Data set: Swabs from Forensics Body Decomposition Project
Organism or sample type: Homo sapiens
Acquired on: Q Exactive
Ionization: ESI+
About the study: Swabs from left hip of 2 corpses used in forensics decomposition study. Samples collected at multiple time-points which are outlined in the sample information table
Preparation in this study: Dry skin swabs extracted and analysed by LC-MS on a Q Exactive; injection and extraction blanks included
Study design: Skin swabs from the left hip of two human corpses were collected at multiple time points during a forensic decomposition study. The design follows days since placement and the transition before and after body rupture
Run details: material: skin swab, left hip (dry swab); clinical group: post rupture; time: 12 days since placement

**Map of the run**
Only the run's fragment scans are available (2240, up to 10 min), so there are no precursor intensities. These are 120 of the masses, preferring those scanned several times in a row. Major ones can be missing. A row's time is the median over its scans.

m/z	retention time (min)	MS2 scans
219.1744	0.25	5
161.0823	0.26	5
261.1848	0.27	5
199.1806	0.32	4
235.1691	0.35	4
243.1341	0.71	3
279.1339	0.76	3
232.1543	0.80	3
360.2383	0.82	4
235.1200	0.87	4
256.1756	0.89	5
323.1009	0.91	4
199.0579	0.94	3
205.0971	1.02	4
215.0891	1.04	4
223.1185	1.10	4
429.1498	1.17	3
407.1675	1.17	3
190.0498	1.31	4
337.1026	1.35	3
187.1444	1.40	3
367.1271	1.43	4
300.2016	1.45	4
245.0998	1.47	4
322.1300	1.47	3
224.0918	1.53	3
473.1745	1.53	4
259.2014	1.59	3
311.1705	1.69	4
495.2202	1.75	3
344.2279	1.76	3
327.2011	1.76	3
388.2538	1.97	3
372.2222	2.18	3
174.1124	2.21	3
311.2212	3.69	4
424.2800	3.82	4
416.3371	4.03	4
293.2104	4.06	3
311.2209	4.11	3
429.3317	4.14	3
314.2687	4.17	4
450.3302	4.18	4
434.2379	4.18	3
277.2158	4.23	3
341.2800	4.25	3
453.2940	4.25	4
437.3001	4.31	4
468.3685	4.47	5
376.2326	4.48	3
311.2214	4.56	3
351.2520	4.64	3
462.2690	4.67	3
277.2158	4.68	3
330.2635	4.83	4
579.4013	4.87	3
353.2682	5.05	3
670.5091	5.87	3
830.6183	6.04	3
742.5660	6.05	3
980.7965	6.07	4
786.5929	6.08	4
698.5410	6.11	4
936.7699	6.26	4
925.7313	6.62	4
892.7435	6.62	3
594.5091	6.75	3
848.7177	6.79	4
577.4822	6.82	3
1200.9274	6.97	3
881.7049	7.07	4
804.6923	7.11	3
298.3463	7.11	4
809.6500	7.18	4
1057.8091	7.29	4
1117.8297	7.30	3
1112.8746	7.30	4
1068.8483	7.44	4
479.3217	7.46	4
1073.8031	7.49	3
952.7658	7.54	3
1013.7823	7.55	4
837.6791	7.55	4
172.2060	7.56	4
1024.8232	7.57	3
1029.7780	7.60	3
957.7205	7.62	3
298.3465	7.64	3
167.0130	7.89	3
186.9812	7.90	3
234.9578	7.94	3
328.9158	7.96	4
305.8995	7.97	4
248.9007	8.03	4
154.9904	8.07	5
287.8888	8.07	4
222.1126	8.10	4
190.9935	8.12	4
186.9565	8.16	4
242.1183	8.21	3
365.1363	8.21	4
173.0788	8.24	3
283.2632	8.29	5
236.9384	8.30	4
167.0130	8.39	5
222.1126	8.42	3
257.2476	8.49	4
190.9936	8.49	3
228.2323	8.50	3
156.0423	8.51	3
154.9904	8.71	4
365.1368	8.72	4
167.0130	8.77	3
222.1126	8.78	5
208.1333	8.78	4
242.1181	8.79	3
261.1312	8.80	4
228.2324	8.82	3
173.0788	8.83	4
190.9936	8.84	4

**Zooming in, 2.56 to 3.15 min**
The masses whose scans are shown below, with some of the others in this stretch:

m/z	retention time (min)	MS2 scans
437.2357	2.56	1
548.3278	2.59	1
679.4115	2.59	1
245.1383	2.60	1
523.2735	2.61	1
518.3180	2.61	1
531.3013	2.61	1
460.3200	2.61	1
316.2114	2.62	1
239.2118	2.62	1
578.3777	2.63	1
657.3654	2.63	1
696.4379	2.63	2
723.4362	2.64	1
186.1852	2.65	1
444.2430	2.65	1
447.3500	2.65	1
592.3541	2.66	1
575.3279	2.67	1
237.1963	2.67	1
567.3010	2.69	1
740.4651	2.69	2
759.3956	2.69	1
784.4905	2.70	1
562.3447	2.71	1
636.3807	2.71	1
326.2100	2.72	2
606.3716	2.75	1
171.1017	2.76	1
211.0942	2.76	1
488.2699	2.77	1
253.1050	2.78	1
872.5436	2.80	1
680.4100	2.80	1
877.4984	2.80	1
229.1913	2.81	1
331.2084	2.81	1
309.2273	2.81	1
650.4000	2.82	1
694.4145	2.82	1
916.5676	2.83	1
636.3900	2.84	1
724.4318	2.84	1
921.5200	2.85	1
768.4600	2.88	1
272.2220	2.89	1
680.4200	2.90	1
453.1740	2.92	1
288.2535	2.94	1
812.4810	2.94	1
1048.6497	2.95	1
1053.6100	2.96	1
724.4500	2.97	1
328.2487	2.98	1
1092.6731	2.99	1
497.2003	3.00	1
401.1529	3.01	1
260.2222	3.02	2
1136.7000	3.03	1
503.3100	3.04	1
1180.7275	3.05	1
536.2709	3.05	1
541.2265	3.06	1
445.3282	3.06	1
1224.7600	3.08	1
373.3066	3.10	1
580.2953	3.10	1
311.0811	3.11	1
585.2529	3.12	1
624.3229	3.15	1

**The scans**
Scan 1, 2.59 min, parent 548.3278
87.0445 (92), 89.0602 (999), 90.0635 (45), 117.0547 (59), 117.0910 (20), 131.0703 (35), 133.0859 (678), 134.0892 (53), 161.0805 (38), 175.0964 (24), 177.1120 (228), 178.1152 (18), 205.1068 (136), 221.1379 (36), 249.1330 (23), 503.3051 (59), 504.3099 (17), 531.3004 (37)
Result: C23H50NO13+; most likely C23H46O13 as [M+NH4]+. No structure assigned. Confidence 0.99. Class: Carboxylic acids and derivatives.
Possible structures for C23H46O13 [M+NH4]+ (probability): O=C(O)CCOCCOCCOCCOCCOCCOCCOCCOCCOCCOCCO (0.20); COC(=O)COCCOCCOCCOCCOCCOCCOCCOCCOCCOCCO (0.12); O=COCCOCCOCCOCCOCCOCCOCCOCCOCCOCCOCCO (in silico) (0.11); other (0.57)
Peak formulas, by exact mass: 87.0445 C4H7O2+; 89.0602 C4H9O2+; 117.0547 C5H9O3+; 177.1120 C8H17O4+; 205.1068 C9H17O5+; 503.3051 C22H47O12+

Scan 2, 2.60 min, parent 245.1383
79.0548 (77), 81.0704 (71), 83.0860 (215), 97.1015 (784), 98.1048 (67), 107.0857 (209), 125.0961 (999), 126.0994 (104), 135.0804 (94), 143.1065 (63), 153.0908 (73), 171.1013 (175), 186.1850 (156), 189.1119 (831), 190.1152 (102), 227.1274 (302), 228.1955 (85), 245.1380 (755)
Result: Composition C12H21O5+; not identified further. Confidence 0.99.
Peak formulas, by exact mass: 79.0548 C6H7+; 81.0704 C6H9+; 83.0860 C6H11+; 97.1015 C7H13+; 107.0857 C8H11+; 125.0961 C8H13O+; 135.0804 C9H11O+; 143.1065 C8H15O2+; 153.0908 C9H13O2+; 171.1013 C9H15O3+; 189.1119 C9H17O4+; 227.1274 C12H19O4+; 245.1380 C12H21O5+ precursor

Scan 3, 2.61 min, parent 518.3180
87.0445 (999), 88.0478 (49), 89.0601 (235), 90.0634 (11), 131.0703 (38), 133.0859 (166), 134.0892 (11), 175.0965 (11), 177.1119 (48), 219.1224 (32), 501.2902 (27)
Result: Level 3: related to the [M+NH4]+ ion of undecaethylene glycol, OCCOCCOCCOCCOCCOCCOCCOCCOCCOCCOCCO, with -H2 (-2.0157 Da). That gives C22H44O12 ([M+NH4]+). Probably two fewer hydrogens (one more ring or double bond); the site is not known. The link is tentative.
Peak formulas, by exact mass: 87.0445 C4H7O2+; 89.0601 C4H9O2+; 131.0703 C6H11O3+; 175.0965 C8H15O4+; 177.1119 C8H17O4+; 219.1224 C10H19O5+; 501.2902 C22H45O12+

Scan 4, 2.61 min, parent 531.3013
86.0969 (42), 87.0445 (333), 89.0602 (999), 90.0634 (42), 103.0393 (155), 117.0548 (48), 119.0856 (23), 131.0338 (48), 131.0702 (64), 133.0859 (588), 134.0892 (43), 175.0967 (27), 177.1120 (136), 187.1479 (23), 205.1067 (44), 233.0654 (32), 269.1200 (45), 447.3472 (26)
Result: Appears at about the same time as scan 1, and together they fit one molecule, C23H46O13, as [M+NH4]+ there and [M+H]+ here. So this ion is probably C23H47O13+.
Peak formulas, by exact mass: 87.0445 C4H7O2+; 89.0602 C4H9O2+; 103.0393 C4H7O3+; 117.0548 C5H9O3+; 131.0338 C5H7O4+; 131.0702 C6H11O3+; 177.1120 C8H17O4+; 205.1067 C9H17O5+

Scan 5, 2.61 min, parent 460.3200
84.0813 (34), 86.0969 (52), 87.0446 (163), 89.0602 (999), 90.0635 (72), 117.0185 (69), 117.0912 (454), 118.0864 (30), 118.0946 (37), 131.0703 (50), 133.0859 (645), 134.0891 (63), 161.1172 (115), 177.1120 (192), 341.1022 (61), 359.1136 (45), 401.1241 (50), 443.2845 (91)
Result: Low-mass fragments fit 89.0602 C4H9O2+, 87.0446 C4H7O2+, 86.0969 C5H12N+.

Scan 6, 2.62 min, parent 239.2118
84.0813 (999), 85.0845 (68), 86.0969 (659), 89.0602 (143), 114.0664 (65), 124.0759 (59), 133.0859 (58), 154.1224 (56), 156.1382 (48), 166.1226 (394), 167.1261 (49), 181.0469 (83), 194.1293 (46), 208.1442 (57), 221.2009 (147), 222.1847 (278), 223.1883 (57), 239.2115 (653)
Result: Composition C14H27N2O+; not identified further. Confidence 0.95.
Peak formulas, by exact mass: 84.0813 C5H10N+; 86.0969 C5H12N+; 124.0759 C7H10NO+; 154.1224 C9H16NO+; 156.1382 C9H18NO+; 166.1226 C10H16NO+; 221.2009 C14H25N2+; 222.1847 C14H24NO+; 239.2115 C14H27N2O+ precursor

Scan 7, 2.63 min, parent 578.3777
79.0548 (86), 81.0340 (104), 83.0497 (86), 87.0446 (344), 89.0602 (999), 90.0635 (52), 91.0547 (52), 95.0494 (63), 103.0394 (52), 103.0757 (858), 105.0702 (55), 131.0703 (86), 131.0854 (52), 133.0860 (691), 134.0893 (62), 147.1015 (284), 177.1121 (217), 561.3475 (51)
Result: C25H56NO13+; most likely C25H52O13 as [M+NH4]+. No structure assigned. Confidence 1.00. Class: Organooxygen compounds.
Peak formulas, by exact mass: 79.0548 C6H7+; 81.0340 C5H5O+; 83.0497 C5H7O+; 87.0446 C4H7O2+; 89.0602 C4H9O2+; 91.0547 C7H7+; 95.0494 C6H7O+; 103.0394 C4H7O3+; 103.0757 C5H11O2+; 105.0702 C8H9+; 131.0703 C6H11O3+; 131.0854 C10H11+; 147.1015 C7H15O3+; 177.1121 C8H17O4+; 561.3475 C25H53O13+

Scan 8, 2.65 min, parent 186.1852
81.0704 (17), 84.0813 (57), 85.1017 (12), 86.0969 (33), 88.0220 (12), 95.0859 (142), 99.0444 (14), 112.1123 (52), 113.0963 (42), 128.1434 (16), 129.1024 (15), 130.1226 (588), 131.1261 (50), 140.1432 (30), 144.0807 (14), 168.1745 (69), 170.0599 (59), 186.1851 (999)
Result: Composition C11H24NO+; not identified further. Confidence 1.00.
Peak formulas, by exact mass: 84.0813 C5H10N+; 86.0969 C5H12N+; 95.0859 C7H11+; 112.1123 C7H14N+; 113.0963 C7H13O+; 130.1226 C7H16NO+; 140.1432 C9H18N+; 168.1745 C11H22N+; 186.1851 C11H24NO+ precursor

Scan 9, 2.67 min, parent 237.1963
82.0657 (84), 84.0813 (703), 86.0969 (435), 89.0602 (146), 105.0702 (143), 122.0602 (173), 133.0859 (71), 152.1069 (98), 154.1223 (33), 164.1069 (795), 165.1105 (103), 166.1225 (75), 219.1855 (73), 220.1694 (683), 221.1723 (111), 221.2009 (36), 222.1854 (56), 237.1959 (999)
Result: C14H25N2O+; most likely C14H24N2O as [M+H]+. No structure assigned. Confidence 0.81.
Peak formulas, by exact mass: 82.0657 C5H8N+; 84.0813 C5H10N+; 86.0969 C5H12N+; 105.0702 C8H9+; 122.0602 C7H8NO+; 152.1069 C9H14NO+; 154.1223 C9H16NO+; 164.1069 C10H14NO+; 166.1225 C10H16NO+; 219.1855 C14H23N2+; 220.1694 C14H22NO+; 237.1959 C14H25N2O+ precursor

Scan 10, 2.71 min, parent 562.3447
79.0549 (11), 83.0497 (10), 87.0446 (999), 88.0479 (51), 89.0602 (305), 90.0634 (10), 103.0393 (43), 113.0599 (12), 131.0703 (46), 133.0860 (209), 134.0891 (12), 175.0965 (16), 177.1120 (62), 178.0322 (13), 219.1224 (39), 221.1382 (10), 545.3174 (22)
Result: C24H52NO13+; most likely C24H48O13 as [M+NH4]+. No structure assigned. Confidence 0.99. Class: Organooxygen compounds.
Possible structures for C24H48O13 [M+NH4]+ (probability): CC(=O)OCCOCCOCCOCCOCCOCCOCCOCCOCCOCCOCCO (in silico) (0.22); other (0.78)
Peak formulas, by exact mass: 87.0446 C4H7O2+; 89.0602 C4H9O2+; 103.0393 C4H7O3+; 131.0703 C6H11O3+; 177.1120 C8H17O4+

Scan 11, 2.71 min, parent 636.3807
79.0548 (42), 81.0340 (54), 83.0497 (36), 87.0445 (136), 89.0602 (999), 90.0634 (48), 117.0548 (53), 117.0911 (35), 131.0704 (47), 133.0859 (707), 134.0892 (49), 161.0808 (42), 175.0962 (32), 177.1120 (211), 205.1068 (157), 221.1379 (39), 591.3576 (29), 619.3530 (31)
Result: C27H58NO15+; most likely C27H54O15 as [M+NH4]+. No structure assigned. Confidence 0.97. Class: Carboxylic acids and derivatives.
Possible structures for C27H54O15 [M+NH4]+ (probability): O=C(O)CCOCCOCCOCCOCCOCCOCCOCCOCCOCCOCCOCCOCCO (0.18); COC(=O)COCCOCCOCCOCCOCCOCCOCCOCCOCCOCCOCCOCCO (0.13); O=COCCOCCOCCOCCOCCOCCOCCOCCOCCOCCOCCOCCOCCO (in silico) (0.05); other (0.64)
Peak formulas, by exact mass: 79.0548 C6H7+; 81.0340 C5H5O+; 87.0445 C4H7O2+; 89.0602 C4H9O2+; 117.0548 C5H9O3+; 131.0704 C6H11O3+; 161.0808 C7H13O4+; 177.1120 C8H17O4+; 205.1068 C9H17O5+

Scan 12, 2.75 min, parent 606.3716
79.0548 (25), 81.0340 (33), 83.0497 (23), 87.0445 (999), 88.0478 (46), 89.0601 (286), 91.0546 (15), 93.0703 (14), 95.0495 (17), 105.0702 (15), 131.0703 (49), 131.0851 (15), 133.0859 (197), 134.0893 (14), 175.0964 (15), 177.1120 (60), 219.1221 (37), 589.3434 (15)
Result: C26H56NO14+; most likely C26H52O14 as [M+NH4]+. No structure assigned. Confidence 0.99. Class: Carboxylic acids and derivatives.
Possible structures for C26H52O14 [M+NH4]+ (probability): CC(=O)OCCOCCOCCOCCOCCOCCOCCOCCOCCOCCOCCOCCO (in silico) (0.23); other (0.77)
Peak formulas, by exact mass: 87.0445 C4H7O2+; 89.0601 C4H9O2+; 131.0703 C6H11O3+; 177.1120 C8H17O4+

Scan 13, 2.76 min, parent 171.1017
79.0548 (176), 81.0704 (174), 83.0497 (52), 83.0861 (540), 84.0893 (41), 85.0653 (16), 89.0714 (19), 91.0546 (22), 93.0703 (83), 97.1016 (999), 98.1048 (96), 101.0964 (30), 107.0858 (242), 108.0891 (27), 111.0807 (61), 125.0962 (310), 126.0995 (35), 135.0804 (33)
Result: Composition C9H15O3+; not identified further. Confidence 1.00.
Peak formulas, by exact mass: 79.0548 C6H7+; 81.0704 C6H9+; 83.0497 C5H7O+; 83.0861 C6H11+; 93.0703 C7H9+; 97.1016 C7H13+; 107.0858 C8H11+; 111.0807 C7H11O+; 125.0962 C8H13O+

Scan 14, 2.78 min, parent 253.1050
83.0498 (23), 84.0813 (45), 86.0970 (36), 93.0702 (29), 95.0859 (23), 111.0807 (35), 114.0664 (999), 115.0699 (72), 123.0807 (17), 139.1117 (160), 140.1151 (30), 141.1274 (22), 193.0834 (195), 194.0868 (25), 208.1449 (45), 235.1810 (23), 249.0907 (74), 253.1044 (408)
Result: Neutral losses: C2H4O2 to 193.0834.

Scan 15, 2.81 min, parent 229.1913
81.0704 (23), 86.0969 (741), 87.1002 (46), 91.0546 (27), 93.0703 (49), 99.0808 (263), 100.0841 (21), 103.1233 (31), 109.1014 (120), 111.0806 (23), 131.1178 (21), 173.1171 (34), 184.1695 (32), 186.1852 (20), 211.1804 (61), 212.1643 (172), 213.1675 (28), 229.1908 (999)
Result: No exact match. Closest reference: C5:0 Cadaverine, CCCCC(=O)NCCCCCN ([M+H]+ 187.1805), shifted by +42.0106 (+C2H2O). Ion C12H25N2O2+, neutral C12H24N2O2. The scaffold is a hypothesis.
Peak formulas, by exact mass: 86.0969 C5H12N+; 99.0808 C6H11O+; 103.1233 C5H15N2+; 111.0806 C7H11O+; 212.1643 C12H22NO2+; 229.1908 C12H25N2O2+ precursor

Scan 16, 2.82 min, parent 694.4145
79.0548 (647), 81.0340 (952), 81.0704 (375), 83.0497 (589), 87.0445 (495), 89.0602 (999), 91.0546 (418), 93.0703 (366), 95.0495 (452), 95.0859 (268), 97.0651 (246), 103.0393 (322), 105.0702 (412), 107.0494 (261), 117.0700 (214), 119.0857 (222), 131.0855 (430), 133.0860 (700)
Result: Low-mass fragments fit 131.0855 C10H11+, 119.0857 C9H11+, 117.0700 C9H9+, 105.0702 C8H9+, 103.0393 C4H7O3+, 95.0859 C7H11+, 95.0495 C6H7O+, 93.0703 C7H9+, 91.0546 C7H7+, 89.0602 C4H9O2+, 87.0445 C4H7O2+, 83.0497 C5H7O+, 81.0704 C6H9+, 81.0340 C5H5O+, 79.0548 C6H7+. Tentative formulas, best first: C37H60NO11+, score 0.19.

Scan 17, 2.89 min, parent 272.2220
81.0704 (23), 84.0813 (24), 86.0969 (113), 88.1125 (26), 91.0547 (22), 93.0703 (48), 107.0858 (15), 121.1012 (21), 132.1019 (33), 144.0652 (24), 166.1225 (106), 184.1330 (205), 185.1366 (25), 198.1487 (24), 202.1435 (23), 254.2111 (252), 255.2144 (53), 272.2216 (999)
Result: C15H30NO3+; most likely C15H29NO3 as [M+H]+. No structure assigned. Confidence 0.96.
Possible structures for C15H29NO3 [M+H]+ (probability): CCC(C)CNC(=O)CCCCCCCCC(=O)O (in silico) (0.07); CCCCCNC(=O)CCCCCCCCC(=O)O (in silico) (0.04); other (0.89)
Peak formulas, by exact mass: 81.0704 C6H9+; 84.0813 C5H10N+; 86.0969 C5H12N+; 88.1125 C5H14N+; 91.0547 C7H7+; 93.0703 C7H9+; 107.0858 C8H11+; 121.1012 C9H13+; 132.1019 C6H14NO2+; 144.0652 C6H10NO3+; 184.1330 C10H18NO2+; 198.1487 C11H20NO2+; 202.1435 C10H20NO3+; 254.2111 C15H28NO2+; 272.2216 C15H30NO3+ precursor

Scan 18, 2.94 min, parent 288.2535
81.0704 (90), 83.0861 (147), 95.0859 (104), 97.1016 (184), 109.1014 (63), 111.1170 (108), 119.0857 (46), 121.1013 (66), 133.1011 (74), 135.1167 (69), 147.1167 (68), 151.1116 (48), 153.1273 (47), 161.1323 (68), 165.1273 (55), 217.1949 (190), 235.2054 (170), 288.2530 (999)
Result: C16H34NO3+; most likely C16H30O3 as [M+NH4]+. No structure assigned. Confidence 0.93.
Peak formulas, by exact mass: 81.0704 C6H9+; 83.0861 C6H11+; 95.0859 C7H11+; 97.1016 C7H13+; 109.1014 C8H13+; 111.1170 C8H15+; 119.0857 C9H11+; 121.1013 C9H13+; 135.1167 C10H15+; 147.1167 C11H15+; 151.1116 C10H15O+; 153.1273 C10H17O+; 217.1949 C16H25+; 235.2054 C16H27O+; 288.2530 C16H34NO3+ precursor

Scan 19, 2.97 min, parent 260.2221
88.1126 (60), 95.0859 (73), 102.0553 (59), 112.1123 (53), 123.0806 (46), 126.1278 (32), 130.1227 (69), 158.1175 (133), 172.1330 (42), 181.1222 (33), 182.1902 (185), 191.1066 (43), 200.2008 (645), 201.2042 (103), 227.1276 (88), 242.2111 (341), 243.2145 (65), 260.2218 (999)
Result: C14H30NO3+; most likely C14H29NO3 as [M+H]+. No structure assigned. Confidence 0.97.
Peak formulas, by exact mass: 88.1126 C5H14N+; 95.0859 C7H11+; 102.0553 C4H8NO2+; 112.1123 C7H14N+; 123.0806 C8H11O+; 126.1278 C8H16N+; 130.1227 C7H16NO+; 158.1175 C8H16NO2+; 172.1330 C9H18NO2+; 182.1902 C12H24N+; 200.2008 C12H26NO+; 242.2111 C14H28NO2+; 260.2218 C14H30NO3+ precursor

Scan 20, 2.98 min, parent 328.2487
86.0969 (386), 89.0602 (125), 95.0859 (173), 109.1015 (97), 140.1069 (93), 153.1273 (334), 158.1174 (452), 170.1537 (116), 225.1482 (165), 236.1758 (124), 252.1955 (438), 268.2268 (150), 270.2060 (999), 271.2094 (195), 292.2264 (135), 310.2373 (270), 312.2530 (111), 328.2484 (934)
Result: Composition C18H34NO4+; not identified further. Confidence 0.99.
Peak formulas, by exact mass: 86.0969 C5H12N+; 95.0859 C7H11+; 109.1015 C8H13+; 140.1069 C8H14NO+; 153.1273 C10H17O+; 158.1174 C8H16NO2+; 170.1537 C10H20NO+; 225.1482 C13H21O3+; 252.1955 C15H26NO2+; 268.2268 C16H30NO2+; 270.2060 C15H28NO3+; 292.2264 C18H30NO2+; 310.2373 C18H32NO3+; 328.2484 C18H34NO4+ precursor

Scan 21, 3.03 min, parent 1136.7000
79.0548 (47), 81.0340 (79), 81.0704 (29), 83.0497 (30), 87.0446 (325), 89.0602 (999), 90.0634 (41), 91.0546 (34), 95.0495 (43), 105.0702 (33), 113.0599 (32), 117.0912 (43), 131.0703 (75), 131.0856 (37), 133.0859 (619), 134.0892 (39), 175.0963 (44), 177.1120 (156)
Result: Tentatively OCCOCCOCCOCCOCCOCCOCCOCCOCCOCCOCCOCCOCCOCCOCCOCCOCCOCCOCCOCCOCCOCCOCCOCCOCCO (C50H102O26, [M+NH4]+). Confidence 0.65.
Possible structures for C50H102O26 [M+NH4]+ (probability): OCCOCCOCCOCCOCCOCCOCCOCCOCCOCCOCCOCCOCCOCCOCCOCCOCCOCCOCCOCCOCCOCCOCCOCCOCCO (0.65); other (0.35)
Peak formulas, by exact mass: 79.0548 C6H7+; 81.0340 C5H5O+; 87.0446 C4H7O2+; 89.0602 C4H9O2+; 95.0495 C6H7O+; 117.0912 C6H13O2+; 131.0703 C6H11O3+; 175.0963 C8H15O4+; 177.1120 C8H17O4+

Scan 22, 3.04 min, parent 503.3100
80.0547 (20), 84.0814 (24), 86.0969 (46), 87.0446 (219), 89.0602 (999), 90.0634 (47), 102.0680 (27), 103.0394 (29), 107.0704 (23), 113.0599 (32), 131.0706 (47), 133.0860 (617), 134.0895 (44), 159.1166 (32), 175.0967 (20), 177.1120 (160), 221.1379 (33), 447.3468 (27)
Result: Low-mass fragments fit 89.0602 C4H9O2+, 87.0446 C4H7O2+. Tentative formulas, best first: C28H43N2O6+, score 0.25.

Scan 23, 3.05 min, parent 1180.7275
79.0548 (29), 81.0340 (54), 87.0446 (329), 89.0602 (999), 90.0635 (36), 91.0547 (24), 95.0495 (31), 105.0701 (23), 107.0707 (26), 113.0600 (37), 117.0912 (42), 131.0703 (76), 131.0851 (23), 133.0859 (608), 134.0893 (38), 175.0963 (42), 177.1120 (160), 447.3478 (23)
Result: Tentatively OCCOCCOCCOCCOCCOCCOCCOCCOCCOCCOCCOCCOCCOCCOCCOCCOCCOCCOCCOCCOCCOCCOCCOCCOCCOCCO (C52H106O27, [M+NH4]+). Confidence 0.55.
Possible structures for C52H106O27 [M+NH4]+ (probability): OCCOCCOCCOCCOCCOCCOCCOCCOCCOCCOCCOCCOCCOCCOCCOCCOCCOCCOCCOCCOCCOCCOCCOCCOCCOCCO (0.55); other (0.45)
Peak formulas, by exact mass: 81.0340 C5H5O+; 87.0446 C4H7O2+; 89.0602 C4H9O2+; 117.0912 C6H13O2+; 131.0703 C6H11O3+; 175.0963 C8H15O4+; 177.1120 C8H17O4+

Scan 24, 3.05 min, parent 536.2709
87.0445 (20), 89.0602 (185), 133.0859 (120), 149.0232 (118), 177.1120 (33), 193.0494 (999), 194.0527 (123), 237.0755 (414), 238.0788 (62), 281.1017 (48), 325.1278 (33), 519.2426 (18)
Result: C24H42NO12+; most likely C24H38O12 as [M+NH4]+. No structure assigned. Confidence 0.99. Class: Benzene and substituted derivatives.
Possible structures for C24H38O12 [M+NH4]+ (probability): O=C(OCCOCCOCCOCCO)c1ccc(C(=O)OCCOCCOCCOCCO)cc1 (0.49); O=C(OCCOCCOCCOCCO)c1ccccc1C(=O)OCCOCCOCCOCCO (0.11); other (0.40)
Peak formulas, by exact mass: 89.0602 C4H9O2+; 149.0232 C8H5O3+; 193.0494 C10H9O4+; 237.0755 C12H13O5+; 281.1017 C14H17O6+

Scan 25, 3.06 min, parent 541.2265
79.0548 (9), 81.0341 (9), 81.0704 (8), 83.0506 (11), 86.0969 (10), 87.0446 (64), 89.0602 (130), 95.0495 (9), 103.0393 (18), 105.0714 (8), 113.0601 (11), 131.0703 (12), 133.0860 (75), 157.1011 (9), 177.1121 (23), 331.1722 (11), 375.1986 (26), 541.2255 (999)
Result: Comes out with scan 24, and the two masses fit one molecule, C24H38O12, as [M+NH4]+ there and [M+Na]+ here. That would make the ion C24H38NaO12+.
Peak formulas, by exact mass: 79.0548 C6H7+; 81.0341 C5H5O+; 81.0704 C6H9+; 87.0446 C4H7O2+; 89.0602 C4H9O2+; 95.0495 C6H7O+; 103.0393 C4H7O3+; 113.0601 C6H9O2+; 131.0703 C6H11O3+; 157.1011 C12H13+; 177.1121 C8H17O4+; 331.1722 C14H28NaO7+; 375.1986 C16H32NaO8+; 541.2255 C24H38NaO12+ precursor

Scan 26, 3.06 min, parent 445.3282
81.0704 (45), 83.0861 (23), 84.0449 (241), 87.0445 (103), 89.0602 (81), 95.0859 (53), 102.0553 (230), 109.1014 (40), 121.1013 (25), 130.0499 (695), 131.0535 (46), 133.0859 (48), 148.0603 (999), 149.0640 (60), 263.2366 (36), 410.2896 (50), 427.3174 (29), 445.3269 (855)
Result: Low-mass fragments fit 130.0499 C5H8NO3+, 102.0553 C4H8NO2+, 95.0859 C7H11+, 89.0602 C4H9O2+, 87.0445 C4H7O2+, 84.0449 C4H6NO+.

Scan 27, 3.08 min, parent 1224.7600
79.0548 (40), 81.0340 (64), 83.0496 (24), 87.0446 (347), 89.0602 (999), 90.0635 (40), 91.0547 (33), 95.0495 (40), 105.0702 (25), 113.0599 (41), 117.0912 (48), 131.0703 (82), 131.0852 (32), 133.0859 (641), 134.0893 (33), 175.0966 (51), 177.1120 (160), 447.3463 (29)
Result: C54H114NO28+; most likely C54H110O28 as [M+NH4]+. No structure assigned. Confidence 0.74.
Possible structures for C54H110O28 [M+NH4]+ (probability): heptacosaethylene glycol, OCCOCCOCCOCCOCCOCCOCCOCCOCCOCCOCCOCCOCCOCCOCCOCCOCCOCCOCCOCCOCCOCCOCCOCCOCCOCCOCCO (0.43); other (0.57)
Peak formulas, by exact mass: 81.0340 C5H5O+; 87.0446 C4H7O2+; 89.0602 C4H9O2+; 113.0599 C6H9O2+; 117.0912 C6H13O2+; 131.0703 C6H11O3+; 175.0966 C8H15O4+; 177.1120 C8H17O4+

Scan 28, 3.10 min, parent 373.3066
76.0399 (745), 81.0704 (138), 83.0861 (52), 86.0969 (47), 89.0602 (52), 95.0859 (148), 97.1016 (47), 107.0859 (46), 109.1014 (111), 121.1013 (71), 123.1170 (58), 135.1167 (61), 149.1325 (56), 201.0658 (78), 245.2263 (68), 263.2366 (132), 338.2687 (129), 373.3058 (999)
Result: C20H41N2O4+ fits the precursor's mass; [M+NH4]+ of C20H37NO4. Structure not assigned.
Peak formulas, by exact mass: 76.0399 C2H6NO2+; 81.0704 C6H9+; 83.0861 C6H11+; 86.0969 C5H12N+; 95.0859 C7H11+; 97.1016 C7H13+; 107.0859 C8H11+; 109.1014 C8H13+; 121.1013 C9H13+; 123.1170 C9H15+; 135.1167 C10H15+; 149.1325 C11H17+; 245.2263 C18H29+; 263.2366 C18H31O+; 338.2687 C20H36NO3+; 373.3058 C20H41N2O4+ precursor

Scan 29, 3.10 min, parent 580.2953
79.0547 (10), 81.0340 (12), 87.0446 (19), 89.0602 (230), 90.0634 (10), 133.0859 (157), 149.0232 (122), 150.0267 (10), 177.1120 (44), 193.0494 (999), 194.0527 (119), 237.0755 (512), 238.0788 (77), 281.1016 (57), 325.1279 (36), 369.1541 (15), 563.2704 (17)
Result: C26H46NO13+; most likely C26H42O13 as [M+NH4]+. No structure assigned. Confidence 0.99. Class: Benzene and substituted derivatives.
Peak formulas, by exact mass: 89.0602 C4H9O2+; 149.0232 C8H5O3+; 177.1120 C8H17O4+; 193.0494 C10H9O4+; 237.0755 C12H13O5+; 281.1016 C14H17O6+

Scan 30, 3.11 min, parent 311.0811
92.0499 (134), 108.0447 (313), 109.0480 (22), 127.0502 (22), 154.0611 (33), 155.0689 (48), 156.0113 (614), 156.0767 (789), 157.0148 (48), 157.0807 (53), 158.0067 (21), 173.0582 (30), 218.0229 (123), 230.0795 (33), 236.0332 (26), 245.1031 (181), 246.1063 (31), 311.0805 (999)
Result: Level 2: Sulfadimethoxine | C12H14N4O4S | [M+H]+ | COc1cc(NS(=O)(=O)c2ccc(N)cc2)nc(OC)n1 The isomer Sulfadoxine (COc1ncnc(NS(=O)(=O)c2ccc(N)cc2)c1OC) fits about as well. Compound class: Benzenoids > Benzene and substituted derivatives.
Peak formulas, by exact mass: 92.0499 C6H6N+; 108.0447 C6H6NO+; 127.0502 C5H7N2O2+; 154.0611 C6H8N3O2+; 156.0113 C6H6NO2S+; 156.0767 C6H10N3O2+; 218.0229 C6H8N3O4S+; 245.1031 C12H13N4O2+; 311.0805 C12H15N4O4S+ precursor

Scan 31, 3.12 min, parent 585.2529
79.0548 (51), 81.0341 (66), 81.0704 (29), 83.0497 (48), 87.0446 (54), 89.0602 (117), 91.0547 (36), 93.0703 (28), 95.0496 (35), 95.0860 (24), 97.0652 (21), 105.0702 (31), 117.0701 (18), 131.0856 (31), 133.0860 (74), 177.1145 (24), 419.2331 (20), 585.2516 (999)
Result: Appears at about the same time as scan 29, and together they fit one molecule, C26H42O13, as [M+NH4]+ there and [M+Na]+ here. The ion is then C26H42NaO13+.
Peak formulas, by exact mass: 79.0548 C6H7+; 81.0341 C5H5O+; 81.0704 C6H9+; 83.0497 C5H7O+; 87.0446 C4H7O2+; 89.0602 C4H9O2+; 91.0547 C7H7+; 93.0703 C7H9+; 95.0496 C6H7O+; 95.0860 C7H11+; 97.0652 C6H9O+; 105.0702 C8H9+; 117.0701 C9H9+; 131.0856 C10H11+; 585.2516 C26H42NaO13+ precursor

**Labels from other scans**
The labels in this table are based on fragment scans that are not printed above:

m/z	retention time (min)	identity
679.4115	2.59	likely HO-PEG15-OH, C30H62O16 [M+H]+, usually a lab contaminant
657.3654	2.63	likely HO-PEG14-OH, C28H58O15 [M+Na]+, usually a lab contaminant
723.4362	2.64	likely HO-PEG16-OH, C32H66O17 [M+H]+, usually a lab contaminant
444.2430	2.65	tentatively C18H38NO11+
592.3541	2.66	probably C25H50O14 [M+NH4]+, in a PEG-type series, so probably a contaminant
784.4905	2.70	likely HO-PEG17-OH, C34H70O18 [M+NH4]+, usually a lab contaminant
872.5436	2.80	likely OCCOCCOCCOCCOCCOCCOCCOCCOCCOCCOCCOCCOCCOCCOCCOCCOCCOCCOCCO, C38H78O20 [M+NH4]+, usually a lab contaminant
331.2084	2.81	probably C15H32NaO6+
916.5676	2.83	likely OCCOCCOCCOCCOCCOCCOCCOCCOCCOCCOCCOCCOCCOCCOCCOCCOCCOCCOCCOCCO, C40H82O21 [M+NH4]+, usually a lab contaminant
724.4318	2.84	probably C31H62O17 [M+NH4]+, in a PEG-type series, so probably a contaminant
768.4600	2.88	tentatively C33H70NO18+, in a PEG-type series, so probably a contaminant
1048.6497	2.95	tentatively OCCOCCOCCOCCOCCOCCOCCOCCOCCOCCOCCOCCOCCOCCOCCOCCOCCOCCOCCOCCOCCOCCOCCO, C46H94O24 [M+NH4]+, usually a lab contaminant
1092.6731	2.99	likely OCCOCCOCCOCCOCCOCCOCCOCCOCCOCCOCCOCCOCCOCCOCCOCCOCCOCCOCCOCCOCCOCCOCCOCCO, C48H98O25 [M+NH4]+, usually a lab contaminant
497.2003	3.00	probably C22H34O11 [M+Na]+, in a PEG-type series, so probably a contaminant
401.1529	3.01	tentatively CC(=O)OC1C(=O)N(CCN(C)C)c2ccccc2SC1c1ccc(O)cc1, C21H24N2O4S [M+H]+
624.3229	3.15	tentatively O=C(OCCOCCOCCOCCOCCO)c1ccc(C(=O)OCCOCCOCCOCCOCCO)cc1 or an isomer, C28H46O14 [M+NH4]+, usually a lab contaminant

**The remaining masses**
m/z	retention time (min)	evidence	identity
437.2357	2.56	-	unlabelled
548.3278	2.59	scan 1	probably C23H46O13 [M+NH4]+, in a PEG-type series, so probably a contaminant
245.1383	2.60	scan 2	C12H21O5+
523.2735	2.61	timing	probably [M+Na]+ of the molecule that gives 518.3180 (C22H44O12), in a PEG-type series, so probably a contaminant
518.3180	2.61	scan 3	probably C22H44O12 [M+NH4]+, in a PEG-type series, so probably a contaminant
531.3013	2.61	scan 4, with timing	probably [M+H]+ of the molecule that gives 548.3278 (C23H46O13), in a PEG-type series, so probably a contaminant
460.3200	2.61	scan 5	unlabelled
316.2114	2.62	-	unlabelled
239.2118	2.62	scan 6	C14H27N2O+
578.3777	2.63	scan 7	probably C25H52O13 [M+NH4]+
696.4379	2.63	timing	probably [M+NH4]+ of the molecule that gives 679.4115 (likely HO-PEG15-OH), usually a lab contaminant
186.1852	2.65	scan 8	C11H24NO+
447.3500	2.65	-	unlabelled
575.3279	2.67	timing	probably [M+H]+ of the molecule that gives 592.3541 (C25H50O14), in a PEG-type series, so probably a contaminant
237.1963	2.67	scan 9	probably C14H24N2O [M+H]+
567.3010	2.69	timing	probably [M+Na]+ of the molecule that gives 562.3447 (C24H48O13), in a PEG-type series, so probably a contaminant
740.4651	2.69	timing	probably [M+NH4]+ of the molecule that gives 723.4362 (likely HO-PEG16-OH), usually a lab contaminant
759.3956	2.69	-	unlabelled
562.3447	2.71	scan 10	probably C24H48O13 [M+NH4]+, in a PEG-type series, so probably a contaminant
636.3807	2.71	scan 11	probably C27H54O15 [M+NH4]+, in a PEG-type series, so probably a contaminant
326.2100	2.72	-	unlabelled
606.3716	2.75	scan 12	probably C26H52O14 [M+NH4]+, in a PEG-type series, so probably a contaminant
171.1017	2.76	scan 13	C9H15O3+
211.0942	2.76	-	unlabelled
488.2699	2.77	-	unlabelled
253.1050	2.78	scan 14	unlabelled
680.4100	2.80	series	probably an ethoxylated polymer, in a series 44.026 Da apart in neutral mass
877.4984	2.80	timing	probably [M+Na]+ of the molecule that gives 872.5436 (C38H78O20), usually a lab contaminant
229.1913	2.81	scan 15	probably C12H24N2O2 [M+H]+
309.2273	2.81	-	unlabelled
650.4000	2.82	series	probably an ethoxylated polymer, in a series 44.026 Da apart in neutral mass
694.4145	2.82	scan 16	unlabelled
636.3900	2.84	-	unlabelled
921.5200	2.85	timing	probably [M+Na]+ of the molecule that gives 916.5676 (C40H82O21), usually a lab contaminant
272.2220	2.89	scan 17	probably C15H29NO3 [M+H]+
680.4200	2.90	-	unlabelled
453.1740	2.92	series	probably an ethoxylated polymer, in a series 44.026 Da apart in neutral mass
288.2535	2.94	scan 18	probably C16H30O3 [M+NH4]+
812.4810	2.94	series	probably an ethoxylated polymer, in a series 44.026 Da apart in neutral mass
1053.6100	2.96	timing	probably [M+Na]+ of the molecule that gives 1048.6497 (C46H94O24), usually a lab contaminant
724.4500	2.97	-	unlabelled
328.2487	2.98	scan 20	C18H34NO4+
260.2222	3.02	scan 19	probably C14H29NO3 [M+H]+
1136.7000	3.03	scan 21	tentatively OCCOCCOCCOCCOCCOCCOCCOCCOCCOCCOCCOCCOCCOCCOCCOCCOCCOCCOCCOCCOCCOCCOCCOCCOCCO, C50H102O26 [M+NH4]+, usually a lab contaminant
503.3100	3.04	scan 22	unlabelled
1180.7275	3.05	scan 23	tentatively OCCOCCOCCOCCOCCOCCOCCOCCOCCOCCOCCOCCOCCOCCOCCOCCOCCOCCOCCOCCOCCOCCOCCOCCOCCOCCO, C52H106O27 [M+NH4]+, usually a lab contaminant
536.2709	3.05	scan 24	probably C24H38O12 [M+NH4]+, in a PEG-type series, so probably a contaminant
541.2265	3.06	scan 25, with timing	probably [M+Na]+ of the molecule that gives 536.2709 (C24H38O12), in a PEG-type series, so probably a contaminant
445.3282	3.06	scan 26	unlabelled
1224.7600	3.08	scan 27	probably C54H110O28 [M+NH4]+, in a PEG-type series, so probably a contaminant
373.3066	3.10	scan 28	probably C20H37NO4 [M+NH4]+
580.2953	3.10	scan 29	probably C26H42O13 [M+NH4]+, in a PEG-type series, so probably a contaminant
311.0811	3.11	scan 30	putatively Sulfadimethoxine or an isomer, C12H14N4O4S [M+H]+, often an added standard
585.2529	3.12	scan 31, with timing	probably [M+Na]+ of the molecule that gives 580.2953 (C26H42O13), in a PEG-type series, so probably a contaminant

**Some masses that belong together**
- At 2.59 min, 2 masses probably come from one molecule, C23H46O13, in a PEG-type series, so probably a contaminant: 548.3278 [M+NH4]+ and 531.3013 [M+H]+.
- At 2.59 min, 2 masses probably come from one molecule, likely HO-PEG15-OH (C30H62O16), usually a lab contaminant: 679.4115 [M+H]+ and 696.4379 [M+NH4]+.
- At 2.61 min, 2 masses probably come from one molecule, C22H44O12, in a PEG-type series, so probably a contaminant: 518.3180 [M+NH4]+ and 523.2735 [M+Na]+.
- At 2.64 min, 2 masses probably come from one molecule, likely HO-PEG16-OH (C32H66O17), usually a lab contaminant: 723.4362 [M+H]+ and 740.4651 [M+NH4]+.
- At 2.66 min, 2 masses probably come from one molecule, C25H50O14, in a PEG-type series, so probably a contaminant: 592.3541 [M+NH4]+ and 575.3279 [M+H]+.
- At 2.71 min, 2 masses probably come from one molecule, C24H48O13, in a PEG-type series, so probably a contaminant: 562.3447 [M+NH4]+ and 567.3010 [M+Na]+.
- At 2.80 min, 2 masses probably come from one molecule, likely OCCOCCOCCOCCOCCOCCOCCOCCOCCOCCOCCOCCOCCOCCOCCOCCOCCOCCOCCO (C38H78O20), usually a lab contaminant: 872.5436 [M+NH4]+ and 877.4984 [M+Na]+.
- At 2.83 min, 2 masses probably come from one molecule, likely OCCOCCOCCOCCOCCOCCOCCOCCOCCOCCOCCOCCOCCOCCOCCOCCOCCOCCOCCOCCO (C40H82O21), usually a lab contaminant: 916.5676 [M+NH4]+ and 921.5200 [M+Na]+.
- At 2.95 min, 2 masses probably come from one molecule, tentatively OCCOCCOCCOCCOCCOCCOCCOCCOCCOCCOCCOCCOCCOCCOCCOCCOCCOCCOCCOCCOCCOCCOCCO (C46H94O24), usually a lab contaminant: 1048.6497 [M+NH4]+ and 1053.6100 [M+Na]+.
- At 3.05 min, 2 masses probably come from one molecule, C24H38O12, in a PEG-type series, so probably a contaminant: 536.2709 [M+NH4]+ and 541.2265 [M+Na]+.
- At 3.10 min, 2 masses probably come from one molecule, C26H42O13, in a PEG-type series, so probably a contaminant: 580.2953 [M+NH4]+ and 585.2529 [M+Na]+.